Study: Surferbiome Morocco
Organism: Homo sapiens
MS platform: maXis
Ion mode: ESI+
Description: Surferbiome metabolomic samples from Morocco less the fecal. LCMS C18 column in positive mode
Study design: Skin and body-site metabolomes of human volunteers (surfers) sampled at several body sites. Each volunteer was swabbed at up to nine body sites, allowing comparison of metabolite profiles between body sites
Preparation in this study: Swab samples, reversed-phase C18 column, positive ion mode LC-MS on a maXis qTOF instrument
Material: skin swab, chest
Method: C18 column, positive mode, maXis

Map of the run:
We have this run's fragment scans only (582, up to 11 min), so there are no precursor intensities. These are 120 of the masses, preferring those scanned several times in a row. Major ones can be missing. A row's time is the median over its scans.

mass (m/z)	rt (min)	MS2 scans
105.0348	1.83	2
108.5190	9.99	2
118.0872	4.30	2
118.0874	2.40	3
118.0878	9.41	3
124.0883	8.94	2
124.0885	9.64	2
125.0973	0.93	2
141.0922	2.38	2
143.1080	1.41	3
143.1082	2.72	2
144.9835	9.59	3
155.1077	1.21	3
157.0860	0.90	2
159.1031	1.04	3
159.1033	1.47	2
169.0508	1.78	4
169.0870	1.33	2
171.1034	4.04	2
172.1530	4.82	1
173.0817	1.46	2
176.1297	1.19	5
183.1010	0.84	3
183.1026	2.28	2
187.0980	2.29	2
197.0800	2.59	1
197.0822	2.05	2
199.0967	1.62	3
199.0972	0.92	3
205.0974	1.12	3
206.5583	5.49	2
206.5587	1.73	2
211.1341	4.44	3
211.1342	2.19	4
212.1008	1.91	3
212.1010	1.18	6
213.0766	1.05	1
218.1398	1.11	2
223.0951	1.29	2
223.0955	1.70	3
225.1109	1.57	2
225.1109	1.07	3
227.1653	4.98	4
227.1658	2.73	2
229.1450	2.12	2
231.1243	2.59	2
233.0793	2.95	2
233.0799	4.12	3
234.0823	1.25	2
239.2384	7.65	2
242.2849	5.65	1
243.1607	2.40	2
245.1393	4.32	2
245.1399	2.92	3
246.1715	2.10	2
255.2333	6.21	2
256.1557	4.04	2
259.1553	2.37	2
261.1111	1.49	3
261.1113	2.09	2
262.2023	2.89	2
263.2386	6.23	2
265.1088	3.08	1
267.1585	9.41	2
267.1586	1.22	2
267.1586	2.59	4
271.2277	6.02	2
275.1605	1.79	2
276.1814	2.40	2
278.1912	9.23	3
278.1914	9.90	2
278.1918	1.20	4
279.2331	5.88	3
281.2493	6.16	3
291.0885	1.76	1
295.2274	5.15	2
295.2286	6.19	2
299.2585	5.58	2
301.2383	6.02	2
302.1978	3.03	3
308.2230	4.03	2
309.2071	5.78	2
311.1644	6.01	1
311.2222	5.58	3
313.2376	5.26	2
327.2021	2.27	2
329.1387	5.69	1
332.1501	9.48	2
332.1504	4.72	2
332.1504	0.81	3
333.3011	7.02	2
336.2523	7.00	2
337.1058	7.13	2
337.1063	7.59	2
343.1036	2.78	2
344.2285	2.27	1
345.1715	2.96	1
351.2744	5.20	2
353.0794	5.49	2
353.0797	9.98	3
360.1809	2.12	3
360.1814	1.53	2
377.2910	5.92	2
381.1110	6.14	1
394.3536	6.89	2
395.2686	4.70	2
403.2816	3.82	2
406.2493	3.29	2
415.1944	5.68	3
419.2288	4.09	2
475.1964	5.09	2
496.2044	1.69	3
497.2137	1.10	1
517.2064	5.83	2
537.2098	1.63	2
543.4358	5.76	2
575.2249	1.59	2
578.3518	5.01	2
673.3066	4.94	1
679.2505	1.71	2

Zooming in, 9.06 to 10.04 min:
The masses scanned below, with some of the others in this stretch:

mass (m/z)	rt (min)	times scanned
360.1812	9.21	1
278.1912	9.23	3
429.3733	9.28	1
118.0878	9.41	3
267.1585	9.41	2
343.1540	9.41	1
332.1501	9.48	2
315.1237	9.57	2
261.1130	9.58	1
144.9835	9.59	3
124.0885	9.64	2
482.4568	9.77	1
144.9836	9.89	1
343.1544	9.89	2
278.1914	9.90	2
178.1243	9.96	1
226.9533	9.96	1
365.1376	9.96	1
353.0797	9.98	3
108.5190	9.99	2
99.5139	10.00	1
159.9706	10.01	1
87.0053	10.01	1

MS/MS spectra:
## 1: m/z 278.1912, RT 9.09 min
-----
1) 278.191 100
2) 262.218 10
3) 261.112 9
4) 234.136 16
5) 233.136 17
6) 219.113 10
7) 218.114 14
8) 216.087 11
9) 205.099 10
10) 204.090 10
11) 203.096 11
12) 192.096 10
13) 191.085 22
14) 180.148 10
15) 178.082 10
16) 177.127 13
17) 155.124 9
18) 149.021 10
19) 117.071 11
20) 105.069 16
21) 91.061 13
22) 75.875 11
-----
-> Ion formula C20H24N+; adduct and structure open.

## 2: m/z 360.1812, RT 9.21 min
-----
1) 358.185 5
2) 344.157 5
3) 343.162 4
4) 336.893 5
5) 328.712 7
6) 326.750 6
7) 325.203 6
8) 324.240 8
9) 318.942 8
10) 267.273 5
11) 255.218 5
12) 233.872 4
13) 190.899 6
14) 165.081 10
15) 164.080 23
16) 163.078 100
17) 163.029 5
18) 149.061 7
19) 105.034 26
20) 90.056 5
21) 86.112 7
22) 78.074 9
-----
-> Best ion formula, uncertain: C20H26NO5+.

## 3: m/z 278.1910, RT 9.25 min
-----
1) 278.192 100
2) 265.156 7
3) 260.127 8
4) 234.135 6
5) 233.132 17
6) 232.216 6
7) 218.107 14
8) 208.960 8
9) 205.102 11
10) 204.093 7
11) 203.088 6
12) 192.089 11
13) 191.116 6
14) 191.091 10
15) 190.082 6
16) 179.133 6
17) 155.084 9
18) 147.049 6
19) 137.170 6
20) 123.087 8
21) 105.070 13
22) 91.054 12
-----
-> Neutral losses: C2H7N to 233.132. Ion formula C20H24N+; adduct and structure open.

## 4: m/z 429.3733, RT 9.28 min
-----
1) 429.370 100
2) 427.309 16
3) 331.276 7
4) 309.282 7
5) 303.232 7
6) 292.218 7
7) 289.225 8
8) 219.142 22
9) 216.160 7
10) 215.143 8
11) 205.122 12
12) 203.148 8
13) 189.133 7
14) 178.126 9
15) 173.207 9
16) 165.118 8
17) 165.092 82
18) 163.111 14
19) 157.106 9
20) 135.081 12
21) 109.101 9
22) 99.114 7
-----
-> Formula candidates: C29H49O2+ 0.48; C24H49N2O4+ 0.31. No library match.

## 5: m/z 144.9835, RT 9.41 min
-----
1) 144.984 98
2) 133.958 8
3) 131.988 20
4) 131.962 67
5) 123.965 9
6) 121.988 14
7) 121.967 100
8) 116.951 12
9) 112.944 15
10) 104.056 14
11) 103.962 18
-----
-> Likely chromium adduct ion: CrC2H7NO3+.

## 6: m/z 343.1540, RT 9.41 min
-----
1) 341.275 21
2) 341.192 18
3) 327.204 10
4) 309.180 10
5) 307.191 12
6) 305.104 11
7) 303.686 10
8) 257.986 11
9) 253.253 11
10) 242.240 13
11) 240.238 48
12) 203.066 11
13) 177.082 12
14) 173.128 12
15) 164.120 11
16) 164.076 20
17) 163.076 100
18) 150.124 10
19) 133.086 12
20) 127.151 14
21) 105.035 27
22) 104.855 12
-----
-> Ion formula C20H23O5+; adduct and structure open. A better scan would help confirm this. Much of the strong signal is not assigned to this ion.

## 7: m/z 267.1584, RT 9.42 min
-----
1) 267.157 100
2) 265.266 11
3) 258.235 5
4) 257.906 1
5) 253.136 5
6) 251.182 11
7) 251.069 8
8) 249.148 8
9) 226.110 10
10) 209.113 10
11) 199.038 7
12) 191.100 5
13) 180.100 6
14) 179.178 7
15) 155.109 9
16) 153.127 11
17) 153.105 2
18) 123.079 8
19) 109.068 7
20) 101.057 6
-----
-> Neutral losses: H2O to 249.148. No formula scored well. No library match.

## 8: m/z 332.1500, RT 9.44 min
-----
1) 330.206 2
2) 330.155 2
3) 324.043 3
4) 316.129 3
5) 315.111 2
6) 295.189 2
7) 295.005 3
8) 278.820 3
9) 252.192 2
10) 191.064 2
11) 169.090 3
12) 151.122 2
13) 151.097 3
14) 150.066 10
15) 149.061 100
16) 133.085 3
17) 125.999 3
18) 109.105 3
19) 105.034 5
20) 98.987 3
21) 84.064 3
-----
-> [M+NH4]+ of C18H18O5; best candidate, uncertain: Diethylene glycol dibenzoate, O=C(OCCOCCOC(=O)c1ccccc1)c1ccccc1. A better scan would help confirm this.
Possible structures for C18H18O5 [M+NH4]+ (probability): Diethylene glycol dibenzoate, O=C(OCCOCCOC(=O)c1ccccc1)c1ccccc1: 0.69; other: 0.31

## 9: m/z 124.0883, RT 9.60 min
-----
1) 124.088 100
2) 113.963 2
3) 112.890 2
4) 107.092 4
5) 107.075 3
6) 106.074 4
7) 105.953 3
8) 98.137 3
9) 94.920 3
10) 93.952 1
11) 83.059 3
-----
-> Best ion formula, uncertain: C6H10N3+. A better scan would help confirm this.

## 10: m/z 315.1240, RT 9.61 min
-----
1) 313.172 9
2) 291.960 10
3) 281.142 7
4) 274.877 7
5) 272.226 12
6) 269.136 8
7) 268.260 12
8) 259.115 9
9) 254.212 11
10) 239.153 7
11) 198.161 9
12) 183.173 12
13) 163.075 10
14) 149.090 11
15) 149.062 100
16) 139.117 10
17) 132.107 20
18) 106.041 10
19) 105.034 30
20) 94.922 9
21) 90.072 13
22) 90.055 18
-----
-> [M+H]+ of C18H18O5; best candidate, uncertain: Diethylene glycol dibenzoate, O=C(OCCOCCOC(=O)c1ccccc1)c1ccccc1.
Possible structures for C18H18O5 [M+H]+ (probability): Diethylene glycol dibenzoate, O=C(OCCOCCOC(=O)c1ccccc1)c1ccccc1: 0.60; other: 0.40

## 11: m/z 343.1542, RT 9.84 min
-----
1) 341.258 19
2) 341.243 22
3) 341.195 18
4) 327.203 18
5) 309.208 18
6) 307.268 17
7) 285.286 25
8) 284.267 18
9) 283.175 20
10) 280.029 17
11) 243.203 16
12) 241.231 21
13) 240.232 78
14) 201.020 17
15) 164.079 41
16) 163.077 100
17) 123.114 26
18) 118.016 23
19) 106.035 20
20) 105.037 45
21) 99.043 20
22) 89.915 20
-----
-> Best ion formula, uncertain: C20H23O5+. A better scan would help confirm this. Much of the strong signal is not assigned to this ion.

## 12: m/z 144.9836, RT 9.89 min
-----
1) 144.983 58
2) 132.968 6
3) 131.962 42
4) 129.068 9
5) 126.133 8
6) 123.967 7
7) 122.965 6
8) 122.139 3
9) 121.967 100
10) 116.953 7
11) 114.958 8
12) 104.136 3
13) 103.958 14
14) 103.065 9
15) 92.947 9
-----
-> Reads as inorganic or metal-containing ion.

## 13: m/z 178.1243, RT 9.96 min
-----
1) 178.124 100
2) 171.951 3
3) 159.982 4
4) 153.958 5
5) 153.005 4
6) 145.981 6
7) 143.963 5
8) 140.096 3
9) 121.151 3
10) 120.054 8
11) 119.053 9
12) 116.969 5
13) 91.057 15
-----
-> Best ion formula, uncertain: C11H16NO+.

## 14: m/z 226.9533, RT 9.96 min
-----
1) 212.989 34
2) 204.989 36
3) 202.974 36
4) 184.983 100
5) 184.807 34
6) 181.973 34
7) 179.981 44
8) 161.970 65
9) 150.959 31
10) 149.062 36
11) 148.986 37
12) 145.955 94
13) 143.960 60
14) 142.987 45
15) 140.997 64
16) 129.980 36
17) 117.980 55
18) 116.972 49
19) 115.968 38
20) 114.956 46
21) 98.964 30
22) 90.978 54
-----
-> Reads as salt cluster ion. A better scan would help confirm this.

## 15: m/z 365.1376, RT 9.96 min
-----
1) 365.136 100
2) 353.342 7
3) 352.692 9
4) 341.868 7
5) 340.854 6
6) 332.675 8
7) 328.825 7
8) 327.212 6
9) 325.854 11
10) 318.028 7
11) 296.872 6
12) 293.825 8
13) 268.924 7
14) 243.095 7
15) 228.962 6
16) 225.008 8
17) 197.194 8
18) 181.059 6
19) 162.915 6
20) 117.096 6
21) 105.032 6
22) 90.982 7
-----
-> Best ion formula, uncertain: C20H22NaO5+. This ion alone may not settle the call.

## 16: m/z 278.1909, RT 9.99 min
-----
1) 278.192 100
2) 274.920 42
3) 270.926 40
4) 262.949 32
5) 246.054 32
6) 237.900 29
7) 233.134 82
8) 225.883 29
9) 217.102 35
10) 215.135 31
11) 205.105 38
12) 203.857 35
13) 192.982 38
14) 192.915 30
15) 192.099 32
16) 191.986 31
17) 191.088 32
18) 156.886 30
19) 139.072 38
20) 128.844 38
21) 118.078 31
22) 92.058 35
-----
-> Neutral losses: C2H7N to 233.134. Best ion formula, uncertain: C20H24N+. A better scan would help confirm this. Much of the strong signal is not assigned to this ion.

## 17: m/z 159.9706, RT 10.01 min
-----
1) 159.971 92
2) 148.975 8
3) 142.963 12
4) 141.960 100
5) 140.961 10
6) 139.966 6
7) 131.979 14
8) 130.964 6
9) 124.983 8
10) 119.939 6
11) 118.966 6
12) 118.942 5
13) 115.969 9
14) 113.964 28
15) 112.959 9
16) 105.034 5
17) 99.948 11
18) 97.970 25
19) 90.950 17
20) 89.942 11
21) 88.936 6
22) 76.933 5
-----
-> Neutral losses: H2O to 141.960, CH2O2 to 113.964. Best ion formula, uncertain: C4H2NO4S+. A better scan would help confirm this.

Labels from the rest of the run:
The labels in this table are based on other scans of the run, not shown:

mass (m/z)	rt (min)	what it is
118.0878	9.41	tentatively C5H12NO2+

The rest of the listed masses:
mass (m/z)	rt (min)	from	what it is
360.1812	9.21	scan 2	tentatively C20H26NO5+
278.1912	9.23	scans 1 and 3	probably C20H24N+
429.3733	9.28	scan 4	no label
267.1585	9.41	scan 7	no label
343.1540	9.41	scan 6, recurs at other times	probably C20H23O5+ (the spectrum may be mixed) (perhaps background, or a peak's tail)
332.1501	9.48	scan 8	tentatively Diethylene glycol dibenzoate, C18H18O5 [M+NH4]+, usually a lab contaminant
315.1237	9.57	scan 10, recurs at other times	tentatively Diethylene glycol dibenzoate, C18H18O5 [M+H]+, usually a lab contaminant (perhaps background, or a peak's tail)
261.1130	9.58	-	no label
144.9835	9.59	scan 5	probably a chromium adduct ion
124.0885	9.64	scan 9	tentatively C6H10N3+
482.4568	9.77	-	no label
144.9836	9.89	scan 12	probably an inorganic or metal-containing ion
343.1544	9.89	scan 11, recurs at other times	tentatively C20H23O5+ (the spectrum may be mixed) (perhaps background, or a peak's tail)
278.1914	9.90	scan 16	tentatively C20H24N+ (the spectrum may be mixed)
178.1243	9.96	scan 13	tentatively C11H16NO+
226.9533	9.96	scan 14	probably a salt cluster ion
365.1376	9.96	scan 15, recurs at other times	tentatively C20H22NaO5+ (perhaps background, or a peak's tail)
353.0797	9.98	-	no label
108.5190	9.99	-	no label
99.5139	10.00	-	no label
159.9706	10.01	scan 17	tentatively C4H2NO4S+
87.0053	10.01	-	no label